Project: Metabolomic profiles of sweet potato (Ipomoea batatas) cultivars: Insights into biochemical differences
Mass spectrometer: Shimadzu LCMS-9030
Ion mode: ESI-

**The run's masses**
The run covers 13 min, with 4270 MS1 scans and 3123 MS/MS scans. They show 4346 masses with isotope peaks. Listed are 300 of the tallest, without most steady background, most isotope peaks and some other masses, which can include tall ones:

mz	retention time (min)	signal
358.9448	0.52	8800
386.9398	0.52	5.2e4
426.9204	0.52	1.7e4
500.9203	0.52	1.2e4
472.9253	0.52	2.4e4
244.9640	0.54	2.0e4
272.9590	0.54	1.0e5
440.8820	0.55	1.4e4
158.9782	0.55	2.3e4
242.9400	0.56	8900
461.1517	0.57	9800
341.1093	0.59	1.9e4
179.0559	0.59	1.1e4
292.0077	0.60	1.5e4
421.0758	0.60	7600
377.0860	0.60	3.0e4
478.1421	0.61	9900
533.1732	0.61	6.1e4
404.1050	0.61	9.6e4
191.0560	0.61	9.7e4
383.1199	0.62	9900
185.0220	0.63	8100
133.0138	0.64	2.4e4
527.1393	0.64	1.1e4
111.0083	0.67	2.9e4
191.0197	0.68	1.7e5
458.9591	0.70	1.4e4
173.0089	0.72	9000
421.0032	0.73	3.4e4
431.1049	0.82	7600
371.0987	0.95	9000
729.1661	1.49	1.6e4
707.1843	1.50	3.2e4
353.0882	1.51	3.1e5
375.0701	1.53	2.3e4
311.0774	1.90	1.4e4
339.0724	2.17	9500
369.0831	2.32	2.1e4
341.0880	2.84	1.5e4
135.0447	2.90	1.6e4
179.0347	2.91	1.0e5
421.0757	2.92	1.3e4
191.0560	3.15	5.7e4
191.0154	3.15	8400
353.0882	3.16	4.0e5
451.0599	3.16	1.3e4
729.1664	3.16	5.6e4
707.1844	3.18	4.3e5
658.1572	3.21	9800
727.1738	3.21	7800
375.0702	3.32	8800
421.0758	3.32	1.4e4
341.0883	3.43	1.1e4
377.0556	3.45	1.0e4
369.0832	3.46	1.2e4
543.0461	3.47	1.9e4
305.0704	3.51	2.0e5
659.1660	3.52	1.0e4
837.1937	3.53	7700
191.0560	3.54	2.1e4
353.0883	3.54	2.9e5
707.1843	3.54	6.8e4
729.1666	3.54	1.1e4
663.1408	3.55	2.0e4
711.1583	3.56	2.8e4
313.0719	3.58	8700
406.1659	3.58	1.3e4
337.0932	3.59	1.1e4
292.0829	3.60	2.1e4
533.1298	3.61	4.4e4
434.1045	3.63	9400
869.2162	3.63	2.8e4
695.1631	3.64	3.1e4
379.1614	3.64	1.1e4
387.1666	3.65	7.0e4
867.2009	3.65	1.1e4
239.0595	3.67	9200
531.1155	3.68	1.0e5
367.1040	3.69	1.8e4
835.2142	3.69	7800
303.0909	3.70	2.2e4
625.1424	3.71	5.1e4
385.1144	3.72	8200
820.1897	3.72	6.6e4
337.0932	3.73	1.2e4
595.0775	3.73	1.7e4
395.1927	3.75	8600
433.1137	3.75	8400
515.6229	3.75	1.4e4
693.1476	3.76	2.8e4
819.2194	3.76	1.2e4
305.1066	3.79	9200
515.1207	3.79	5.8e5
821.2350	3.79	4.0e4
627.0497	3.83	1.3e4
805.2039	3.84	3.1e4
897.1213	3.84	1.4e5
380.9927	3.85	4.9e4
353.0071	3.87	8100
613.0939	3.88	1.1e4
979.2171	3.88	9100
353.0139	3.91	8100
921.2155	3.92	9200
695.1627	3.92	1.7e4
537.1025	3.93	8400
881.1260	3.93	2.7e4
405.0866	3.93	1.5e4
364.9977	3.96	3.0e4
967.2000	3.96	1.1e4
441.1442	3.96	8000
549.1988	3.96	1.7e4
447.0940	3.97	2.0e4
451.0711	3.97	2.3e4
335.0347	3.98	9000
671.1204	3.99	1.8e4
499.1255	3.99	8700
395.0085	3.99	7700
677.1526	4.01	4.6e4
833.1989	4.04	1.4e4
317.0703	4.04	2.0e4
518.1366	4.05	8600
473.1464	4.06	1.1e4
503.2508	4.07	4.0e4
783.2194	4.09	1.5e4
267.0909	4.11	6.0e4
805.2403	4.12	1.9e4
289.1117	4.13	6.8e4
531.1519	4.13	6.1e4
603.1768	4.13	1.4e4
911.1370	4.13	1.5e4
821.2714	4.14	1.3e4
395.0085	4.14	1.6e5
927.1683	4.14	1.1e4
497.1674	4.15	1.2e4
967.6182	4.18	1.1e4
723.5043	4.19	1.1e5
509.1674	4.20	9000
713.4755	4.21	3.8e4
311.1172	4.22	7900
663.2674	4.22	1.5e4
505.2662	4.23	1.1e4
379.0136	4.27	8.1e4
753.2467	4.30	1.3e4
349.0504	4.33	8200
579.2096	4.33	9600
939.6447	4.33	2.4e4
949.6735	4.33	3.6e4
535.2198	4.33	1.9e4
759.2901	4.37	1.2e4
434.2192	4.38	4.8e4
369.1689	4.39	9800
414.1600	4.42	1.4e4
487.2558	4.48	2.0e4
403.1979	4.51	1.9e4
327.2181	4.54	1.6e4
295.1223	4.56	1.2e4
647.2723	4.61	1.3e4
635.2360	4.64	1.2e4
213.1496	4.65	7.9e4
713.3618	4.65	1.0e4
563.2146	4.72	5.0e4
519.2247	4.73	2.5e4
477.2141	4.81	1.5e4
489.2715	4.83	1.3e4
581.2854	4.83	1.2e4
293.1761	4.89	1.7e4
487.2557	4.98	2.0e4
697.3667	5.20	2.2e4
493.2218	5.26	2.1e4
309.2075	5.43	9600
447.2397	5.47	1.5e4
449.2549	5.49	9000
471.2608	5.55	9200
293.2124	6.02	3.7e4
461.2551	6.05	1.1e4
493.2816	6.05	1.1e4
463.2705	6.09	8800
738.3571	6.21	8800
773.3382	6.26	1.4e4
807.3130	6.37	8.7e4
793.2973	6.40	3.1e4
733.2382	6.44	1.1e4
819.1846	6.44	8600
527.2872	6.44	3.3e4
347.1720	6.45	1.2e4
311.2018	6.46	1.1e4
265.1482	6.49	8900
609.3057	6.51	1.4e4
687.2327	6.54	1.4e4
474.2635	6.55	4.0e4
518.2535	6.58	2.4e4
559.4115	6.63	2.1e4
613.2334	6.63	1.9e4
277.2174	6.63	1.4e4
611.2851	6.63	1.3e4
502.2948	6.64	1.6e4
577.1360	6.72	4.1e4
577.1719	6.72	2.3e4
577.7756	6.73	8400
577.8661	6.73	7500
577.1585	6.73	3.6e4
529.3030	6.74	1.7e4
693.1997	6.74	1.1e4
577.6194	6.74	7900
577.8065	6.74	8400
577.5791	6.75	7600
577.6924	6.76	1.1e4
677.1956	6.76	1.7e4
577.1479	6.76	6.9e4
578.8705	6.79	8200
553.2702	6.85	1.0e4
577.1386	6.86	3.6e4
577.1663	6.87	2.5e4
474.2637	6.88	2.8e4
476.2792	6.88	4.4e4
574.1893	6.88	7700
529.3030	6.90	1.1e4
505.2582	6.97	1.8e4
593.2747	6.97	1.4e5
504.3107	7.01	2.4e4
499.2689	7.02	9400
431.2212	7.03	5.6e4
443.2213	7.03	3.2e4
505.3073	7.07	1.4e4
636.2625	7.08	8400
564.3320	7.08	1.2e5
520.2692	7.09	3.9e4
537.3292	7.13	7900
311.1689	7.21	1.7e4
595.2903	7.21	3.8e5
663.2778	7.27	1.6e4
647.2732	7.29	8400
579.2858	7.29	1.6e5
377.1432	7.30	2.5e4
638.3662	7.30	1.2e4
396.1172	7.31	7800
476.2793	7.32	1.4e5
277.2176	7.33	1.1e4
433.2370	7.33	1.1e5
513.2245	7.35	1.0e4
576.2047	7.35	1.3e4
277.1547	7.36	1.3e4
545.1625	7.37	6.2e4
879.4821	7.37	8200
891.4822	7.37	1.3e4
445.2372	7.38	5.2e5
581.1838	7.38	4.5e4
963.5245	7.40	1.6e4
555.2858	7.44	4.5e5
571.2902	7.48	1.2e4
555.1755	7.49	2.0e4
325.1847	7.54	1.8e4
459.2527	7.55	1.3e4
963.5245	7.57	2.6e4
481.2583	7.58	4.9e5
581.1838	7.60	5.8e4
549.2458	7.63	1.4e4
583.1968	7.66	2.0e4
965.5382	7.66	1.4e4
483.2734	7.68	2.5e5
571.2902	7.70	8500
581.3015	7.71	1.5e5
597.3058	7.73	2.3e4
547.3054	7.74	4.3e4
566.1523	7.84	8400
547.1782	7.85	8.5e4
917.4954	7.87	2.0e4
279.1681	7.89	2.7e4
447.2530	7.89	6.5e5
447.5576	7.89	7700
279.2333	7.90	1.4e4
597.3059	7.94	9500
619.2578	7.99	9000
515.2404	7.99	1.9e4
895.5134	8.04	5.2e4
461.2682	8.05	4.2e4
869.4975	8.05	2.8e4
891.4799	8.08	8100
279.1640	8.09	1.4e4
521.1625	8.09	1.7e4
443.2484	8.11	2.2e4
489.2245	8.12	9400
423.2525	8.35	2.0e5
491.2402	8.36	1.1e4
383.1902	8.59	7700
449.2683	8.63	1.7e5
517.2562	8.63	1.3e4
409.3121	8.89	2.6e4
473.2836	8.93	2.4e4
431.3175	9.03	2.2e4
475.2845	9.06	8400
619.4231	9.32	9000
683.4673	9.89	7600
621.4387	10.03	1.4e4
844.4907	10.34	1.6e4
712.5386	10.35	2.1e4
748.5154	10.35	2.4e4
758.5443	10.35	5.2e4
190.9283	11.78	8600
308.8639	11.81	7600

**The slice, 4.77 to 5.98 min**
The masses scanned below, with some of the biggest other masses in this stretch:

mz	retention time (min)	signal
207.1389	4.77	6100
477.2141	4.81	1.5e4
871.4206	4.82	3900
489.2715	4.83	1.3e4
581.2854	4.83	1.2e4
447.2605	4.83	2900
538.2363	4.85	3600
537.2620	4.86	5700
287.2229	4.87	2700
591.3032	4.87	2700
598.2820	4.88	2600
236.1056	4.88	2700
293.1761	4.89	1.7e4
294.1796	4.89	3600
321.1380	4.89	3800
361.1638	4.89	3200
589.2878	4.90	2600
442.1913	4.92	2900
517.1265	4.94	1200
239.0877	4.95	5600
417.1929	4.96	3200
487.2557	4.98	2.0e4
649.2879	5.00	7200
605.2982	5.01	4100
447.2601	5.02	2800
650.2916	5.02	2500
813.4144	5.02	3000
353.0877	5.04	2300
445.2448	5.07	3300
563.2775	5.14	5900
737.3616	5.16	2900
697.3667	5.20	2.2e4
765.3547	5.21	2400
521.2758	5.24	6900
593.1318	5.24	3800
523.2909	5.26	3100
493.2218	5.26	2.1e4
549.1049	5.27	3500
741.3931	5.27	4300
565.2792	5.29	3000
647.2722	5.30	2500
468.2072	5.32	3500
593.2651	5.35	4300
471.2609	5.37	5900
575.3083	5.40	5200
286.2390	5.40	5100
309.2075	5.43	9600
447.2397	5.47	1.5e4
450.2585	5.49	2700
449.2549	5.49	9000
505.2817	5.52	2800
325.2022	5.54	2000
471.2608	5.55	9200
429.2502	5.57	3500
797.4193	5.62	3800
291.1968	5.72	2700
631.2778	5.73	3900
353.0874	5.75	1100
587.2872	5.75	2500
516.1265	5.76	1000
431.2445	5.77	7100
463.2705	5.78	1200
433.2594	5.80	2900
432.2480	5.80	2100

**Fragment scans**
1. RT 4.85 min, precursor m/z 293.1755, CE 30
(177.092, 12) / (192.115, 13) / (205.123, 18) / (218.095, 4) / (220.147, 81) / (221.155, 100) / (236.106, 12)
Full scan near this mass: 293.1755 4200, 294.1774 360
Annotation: Putatively 3-(3,5-Di-tert-butyl-1-hydroxy-4-oxocyclohexa-2,5-dien-1-yl)propanoic acid (C17H26O4, [M-H]-): CC(C)(C)C1=CC(O)(CCC(=O)O)C=C(C(C)(C)C)C1=O.
Peak formulas, by exact mass: 177.092 = C11H13O2-; 192.115 = C12H16O2-•; 205.123 = C13H17O2- (C4H8O2 lost); 220.147 = C14H20O2-•; 221.155 = C14H21O2- (C3H4O2 lost); 236.106 = C13H16O4-•

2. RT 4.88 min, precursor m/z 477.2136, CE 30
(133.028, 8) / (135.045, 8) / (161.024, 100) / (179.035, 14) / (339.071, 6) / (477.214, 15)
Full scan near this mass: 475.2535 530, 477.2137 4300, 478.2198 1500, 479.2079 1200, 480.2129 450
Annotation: C25H33O9-; most likely C25H34O9 as [M-H]-. No structure assigned. Estimated probability 0.99.
Peak formulas, by exact mass: 135.045 = C8H7O2-; 161.024 = C9H5O3-; 179.035 = C9H7O4-; 339.071 = C15H15O9-; 477.214 = precursor

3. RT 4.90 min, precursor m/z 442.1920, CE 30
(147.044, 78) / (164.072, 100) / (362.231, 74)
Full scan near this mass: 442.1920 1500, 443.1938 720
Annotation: C21H32NO7S-; most likely C21H33NO7S as [M-H]-. No structure assigned. This scan alone may not settle the call. Estimated probability 0.78.
Peak formulas, by exact mass: 147.044 = C9H7O2-; 164.072 = C9H10NO2-
Ranked candidates for C21H33NO7S [M-H]-: O=C(CCCCCCCCCCCOS(=O)(=O)O)NC(Cc1ccccc1)C(=O)O (in silico), p=0.15; none of these, p=0.85

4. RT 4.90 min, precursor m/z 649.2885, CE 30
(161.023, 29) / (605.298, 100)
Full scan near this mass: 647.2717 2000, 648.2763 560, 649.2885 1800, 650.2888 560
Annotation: Composition C33H45O13-; not identified further. Estimated probability 0.99.
Peak formulas, by exact mass: 605.298 = C32H45O11- (CO2 lost)

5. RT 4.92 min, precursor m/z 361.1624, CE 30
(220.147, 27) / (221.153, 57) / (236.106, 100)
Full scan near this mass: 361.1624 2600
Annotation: Appears at about the same time as scan 1, and together they fit one molecule, C17H26O4, as [M-H]- there and [M-H+HCOONa]- here. So this ion is probably C18H26NaO6-.
Peak formulas, by exact mass: 220.147 = C14H20O2-•; 221.153 = C12H22NaO2-; 236.106 = C13H16O4-•

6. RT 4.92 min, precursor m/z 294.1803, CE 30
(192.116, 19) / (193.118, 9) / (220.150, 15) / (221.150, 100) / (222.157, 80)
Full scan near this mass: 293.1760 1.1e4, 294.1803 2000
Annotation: Composition C17H25O4-; not identified further. What was isolated is the M+1 isotope of that ion.

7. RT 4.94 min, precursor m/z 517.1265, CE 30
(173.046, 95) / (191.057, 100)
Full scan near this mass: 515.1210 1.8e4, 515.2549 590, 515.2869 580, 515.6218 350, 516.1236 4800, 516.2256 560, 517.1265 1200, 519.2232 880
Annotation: Tentatively 3,4-di-O-caffeoylquinic acid, O=C(C=Cc1ccc(O)c(O)c1)OC1CC(O)(C(=O)O)CC(O)C1OC(=O)C=Cc1ccc(O)c(O)c1 (C25H24O12, [M-H]-). What was isolated is the M+2 isotope of that ion. Estimated probability 0.55.

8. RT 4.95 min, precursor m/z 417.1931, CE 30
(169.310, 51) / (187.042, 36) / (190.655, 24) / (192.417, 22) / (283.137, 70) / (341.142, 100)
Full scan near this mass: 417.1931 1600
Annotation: Composition C23H29O7-; not identified further. This scan alone may not settle the call.

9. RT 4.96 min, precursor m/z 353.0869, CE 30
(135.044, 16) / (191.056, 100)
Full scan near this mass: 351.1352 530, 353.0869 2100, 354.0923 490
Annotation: Likely Chlorogenic Acid, O=C(C=Cc1ccc(O)c(O)c1)OC1CC(O)(C(=O)O)CC(O)C1O (C16H18O9, [M-H]-). Estimated probability 0.78.
Peak formulas, by exact mass: 191.056 = C7H11O6- quinate
Ranked candidates for C16H18O9 [M-H]-: Chlorogenic Acid, O=C(C=Cc1ccc(O)c(O)c1)OC1CC(O)(C(=O)O)CC(O)C1O, p=0.78; Cryptochlorogenic acid, O=C(C=Cc1ccc(O)c(O)c1)OC1C(O)CC(O)(C(=O)O)CC1O, p=0.07; 1-Caffeoylquinic acid, O=C(C=Cc1ccc(O)c(O)c1)OC1(C(=O)O)CC(O)C(O)C(O)C1, p=0.04; none of these, p=0.11

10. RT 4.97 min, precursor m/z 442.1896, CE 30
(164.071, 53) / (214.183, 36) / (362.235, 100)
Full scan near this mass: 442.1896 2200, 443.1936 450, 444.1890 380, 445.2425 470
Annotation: C21H32NO7S-; most likely C21H33NO7S as [M-H]-. No structure assigned. Estimated probability 0.84. Likely class: Carboxylic acids and derivatives.
Peak formulas, by exact mass: 164.071 = C9H10NO2-; 362.235 = C21H32NO4- (SO3 lost)
Ranked candidates for C21H33NO7S [M-H]-: O=C(CCCCCCCCCCCOS(=O)(=O)O)NC(Cc1ccccc1)C(=O)O (in silico), p=0.21; none of these, p=0.79

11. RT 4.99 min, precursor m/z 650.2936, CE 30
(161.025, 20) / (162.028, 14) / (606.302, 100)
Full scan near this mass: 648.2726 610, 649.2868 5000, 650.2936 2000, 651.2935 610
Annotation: Tentative composition C33H45O13-. What was isolated is the M+1 isotope of that ion.

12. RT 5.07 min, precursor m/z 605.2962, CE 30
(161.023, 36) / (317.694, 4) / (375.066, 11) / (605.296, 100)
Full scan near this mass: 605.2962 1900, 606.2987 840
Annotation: Comes out with scan 4, which has this ion among its fragments, so it may be a piece broken off in the ion source. Going by this scan only: Tentative composition C32H45O11-. This scan alone may not settle the call. Estimated probability 0.75.
Peak formulas, by exact mass: 161.023 = C9H5O3-; 605.296 = precursor

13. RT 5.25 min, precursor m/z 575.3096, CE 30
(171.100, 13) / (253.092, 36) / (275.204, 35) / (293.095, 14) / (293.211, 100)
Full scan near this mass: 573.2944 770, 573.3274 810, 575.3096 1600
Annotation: Composition C28H47O12-; not identified further. Estimated probability 0.99. Likely class: Fatty Acyls.
Peak formulas, by exact mass: 253.092 = C9H17O8-; 293.211 = C18H29O3-

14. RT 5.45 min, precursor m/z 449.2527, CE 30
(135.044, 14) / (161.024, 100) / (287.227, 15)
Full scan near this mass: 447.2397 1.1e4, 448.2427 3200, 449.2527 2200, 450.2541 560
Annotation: C25H37O7-; most likely C25H38O7 as [M-H]-. No structure assigned. Estimated probability 0.99. Likely class: Cinnamic acids and derivatives.
Peak formulas, by exact mass: 161.024 = C9H5O3-

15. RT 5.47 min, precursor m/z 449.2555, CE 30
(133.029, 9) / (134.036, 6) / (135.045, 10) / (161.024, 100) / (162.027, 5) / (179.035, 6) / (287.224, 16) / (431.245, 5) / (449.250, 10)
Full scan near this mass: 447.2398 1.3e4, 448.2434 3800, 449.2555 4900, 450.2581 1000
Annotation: C25H37O7-; most likely C25H38O7 as [M-H]-. No structure assigned. Estimated probability 1.00. Likely class: Cinnamic acids and derivatives.
Peak formulas, by exact mass: 133.029 = C8H5O2-; 135.045 = C8H7O2-; 161.024 = C9H5O3-; 179.035 = C9H7O4-; 431.245 = C25H35O6- (H2O lost); 449.250 = precursor

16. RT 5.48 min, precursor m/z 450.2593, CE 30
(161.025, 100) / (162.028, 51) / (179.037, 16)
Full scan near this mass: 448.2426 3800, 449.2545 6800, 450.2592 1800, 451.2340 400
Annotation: C25H37O7-; most likely C25H38O7 as [M-H]-. No structure assigned. What was isolated is the M+1 isotope of that ion. Estimated probability 0.90.

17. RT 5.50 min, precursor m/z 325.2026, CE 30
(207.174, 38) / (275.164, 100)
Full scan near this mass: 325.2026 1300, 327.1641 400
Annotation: Tentative composition C18H29O5-. This scan alone may not settle the call. Estimated probability 0.74.
Peak formulas, by exact mass: 275.164 = C17H23O3-

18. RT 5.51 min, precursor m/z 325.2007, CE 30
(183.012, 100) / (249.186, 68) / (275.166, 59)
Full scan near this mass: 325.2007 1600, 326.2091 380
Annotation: Tentative composition C18H29O5-. Estimated probability 0.68.
Peak formulas, by exact mass: 249.186 = C16H25O2- (C2H4O3 lost); 275.166 = C17H23O3-

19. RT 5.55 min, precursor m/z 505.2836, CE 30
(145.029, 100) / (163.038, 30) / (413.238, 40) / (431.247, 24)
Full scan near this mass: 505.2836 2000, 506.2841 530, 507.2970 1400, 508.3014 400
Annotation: Tentative composition C28H41O8-. This scan alone may not settle the call. Estimated probability 0.88.
Peak formulas, by exact mass: 145.029 = C9H5O2-

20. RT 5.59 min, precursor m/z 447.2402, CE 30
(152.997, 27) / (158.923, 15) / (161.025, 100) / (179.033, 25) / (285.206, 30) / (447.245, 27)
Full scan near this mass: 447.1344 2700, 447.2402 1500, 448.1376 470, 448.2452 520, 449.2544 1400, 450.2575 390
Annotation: Composition C25H35O7-; not identified further. This scan alone may not settle the call. Estimated probability 0.98. The spectrum may be mixed.
Peak formulas, by exact mass: 161.025 = C9H5O3-; 285.206 = C16H29O4-

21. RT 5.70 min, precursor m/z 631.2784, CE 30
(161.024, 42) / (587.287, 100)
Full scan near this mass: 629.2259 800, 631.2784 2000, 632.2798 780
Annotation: Tentative composition C33H43O12-. Estimated probability 0.67.
Peak formulas, by exact mass: 161.024 = C9H5O3-; 587.287 = C32H43O10- (CO2 lost)

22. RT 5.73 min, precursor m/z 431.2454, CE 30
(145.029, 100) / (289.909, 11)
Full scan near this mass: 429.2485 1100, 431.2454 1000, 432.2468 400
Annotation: Composition C25H35O6-; not identified further. This scan alone may not settle the call. Estimated probability 0.97.
Peak formulas, by exact mass: 145.029 = C9H5O2-

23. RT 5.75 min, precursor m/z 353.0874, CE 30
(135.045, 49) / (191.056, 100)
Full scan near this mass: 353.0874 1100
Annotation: Likely Chlorogenic Acid, O=C(C=Cc1ccc(O)c(O)c1)OC1CC(O)(C(=O)O)CC(O)C1O (C16H18O9, [M-H]-). Estimated probability 0.84. Likely class: Cinnamic acids and derivatives.
Peak formulas, by exact mass: 135.045 = C8H7O2- from *C=Cc1ccc(O)c(O)c1; 191.056 = C7H11O6- quinate
Ranked candidates for C16H18O9 [M-H]-: Chlorogenic Acid, O=C(C=Cc1ccc(O)c(O)c1)OC1CC(O)(C(=O)O)CC(O)C1O, p=0.84; Cryptochlorogenic acid, O=C(C=Cc1ccc(O)c(O)c1)OC1C(O)CC(O)(C(=O)O)CC1O, p=0.04; none of these, p=0.12

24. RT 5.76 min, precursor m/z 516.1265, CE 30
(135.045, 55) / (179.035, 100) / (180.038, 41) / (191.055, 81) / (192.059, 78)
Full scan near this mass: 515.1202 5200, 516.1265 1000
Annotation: Tentatively 3,4-di-O-caffeoylquinic acid, O=C(C=Cc1ccc(O)c(O)c1)OC1CC(O)(C(=O)O)CC(O)C1OC(=O)C=Cc1ccc(O)c(O)c1 (C25H24O12, [M-H]-). Estimated probability 0.69. Likely class: Organooxygen compounds. What was isolated is the M+1 isotope of that ion.

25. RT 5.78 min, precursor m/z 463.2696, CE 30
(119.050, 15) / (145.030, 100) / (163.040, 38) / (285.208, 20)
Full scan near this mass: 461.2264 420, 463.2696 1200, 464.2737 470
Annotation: Tentative composition C26H39O7-.

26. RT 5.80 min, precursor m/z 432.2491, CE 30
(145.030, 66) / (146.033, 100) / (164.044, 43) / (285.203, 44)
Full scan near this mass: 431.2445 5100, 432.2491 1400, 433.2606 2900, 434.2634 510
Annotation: Composition C25H35O6-; not identified further. What was isolated is the M+1 isotope of that ion.

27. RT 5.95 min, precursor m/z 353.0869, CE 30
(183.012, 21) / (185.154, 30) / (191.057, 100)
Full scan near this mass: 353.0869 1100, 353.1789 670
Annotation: Composition C16H17O9-; not identified further. This scan alone may not settle the call.

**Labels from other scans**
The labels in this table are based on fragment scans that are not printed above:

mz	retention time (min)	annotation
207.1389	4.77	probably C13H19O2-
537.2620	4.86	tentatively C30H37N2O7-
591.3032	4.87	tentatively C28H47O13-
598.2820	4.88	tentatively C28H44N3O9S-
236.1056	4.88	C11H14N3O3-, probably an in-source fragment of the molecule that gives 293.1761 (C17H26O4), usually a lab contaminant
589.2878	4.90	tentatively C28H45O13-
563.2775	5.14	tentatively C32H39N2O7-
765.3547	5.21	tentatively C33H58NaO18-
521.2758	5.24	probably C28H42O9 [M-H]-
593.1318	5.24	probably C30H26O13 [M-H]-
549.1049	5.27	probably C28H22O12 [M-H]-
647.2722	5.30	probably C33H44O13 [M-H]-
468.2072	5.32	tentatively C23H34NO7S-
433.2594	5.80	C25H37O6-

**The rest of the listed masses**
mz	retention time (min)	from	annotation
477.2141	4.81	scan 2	probably C25H34O9 [M-H]-
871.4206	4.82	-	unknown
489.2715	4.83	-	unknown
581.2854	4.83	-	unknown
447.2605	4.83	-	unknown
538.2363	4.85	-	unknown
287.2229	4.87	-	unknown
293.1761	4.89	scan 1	putatively 3-(3,5-Di-tert-butyl-1-hydroxy-4-oxocyclohexa-2,5-dien-1-yl)propanoic acid, C17H26O4 [M-H]-, usually a lab contaminant
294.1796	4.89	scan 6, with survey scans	probably an isotope peak of 293.1761
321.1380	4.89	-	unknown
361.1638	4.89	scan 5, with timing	probably [M-H+HCOONa]- of the molecule that gives 293.1761 (C17H26O4), usually a lab contaminant
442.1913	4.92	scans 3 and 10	probably C21H33NO7S [M-H]-
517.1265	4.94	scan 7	perhaps an isotope peak of C25H23O12-
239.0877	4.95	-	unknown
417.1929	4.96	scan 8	probably C23H29O7-
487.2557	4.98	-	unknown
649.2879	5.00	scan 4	C33H45O13-
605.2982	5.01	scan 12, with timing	C32H45O11-, probably an in-source fragment of the molecule that gives 649.2879 (C33H45O13-)
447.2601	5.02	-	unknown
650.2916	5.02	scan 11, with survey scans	probably an isotope peak of 649.2879
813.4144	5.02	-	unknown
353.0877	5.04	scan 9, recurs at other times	likely Chlorogenic Acid, C16H18O9 [M-H]- (perhaps background, or a peak's tail)
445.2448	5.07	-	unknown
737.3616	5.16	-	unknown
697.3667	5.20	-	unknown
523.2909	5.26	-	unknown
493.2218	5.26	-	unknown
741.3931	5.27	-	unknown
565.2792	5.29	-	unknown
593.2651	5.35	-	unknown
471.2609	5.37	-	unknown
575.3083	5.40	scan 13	C28H47O12-
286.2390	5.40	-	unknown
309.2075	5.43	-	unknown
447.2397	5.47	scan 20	probably C25H35O7- (the spectrum may be mixed)
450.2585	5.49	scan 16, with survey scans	probably an isotope peak of 449.2549
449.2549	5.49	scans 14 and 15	probably C25H38O7 [M-H]-
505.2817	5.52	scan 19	tentatively C28H41O8-
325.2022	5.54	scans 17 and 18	tentatively C18H29O5-
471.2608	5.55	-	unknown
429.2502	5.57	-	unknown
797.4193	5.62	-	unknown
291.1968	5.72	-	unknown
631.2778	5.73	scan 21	tentatively C33H43O12-
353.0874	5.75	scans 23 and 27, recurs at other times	likely Chlorogenic Acid, C16H18O9 [M-H]- (perhaps background, or a peak's tail)
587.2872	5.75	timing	probably an in-source fragment of the molecule that gives 631.2778 (tentatively C33H43O12-)
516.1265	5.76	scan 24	perhaps an isotope peak of C25H23O12-
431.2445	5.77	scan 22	probably C25H35O6-
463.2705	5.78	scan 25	tentatively C26H39O7-
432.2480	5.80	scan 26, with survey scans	probably an isotope peak of 431.2445

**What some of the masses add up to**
- At 4.89 min, 3 masses probably come from one molecule, putatively 3-(3,5-Di-tert-butyl-1-hydroxy-4-oxocyclohexa-2,5-dien-1-yl)propanoic acid (C17H26O4), usually a lab contaminant: 293.1761 [M-H]-, 361.1638 [M-H+HCOONa]- and 236.1056 fragment.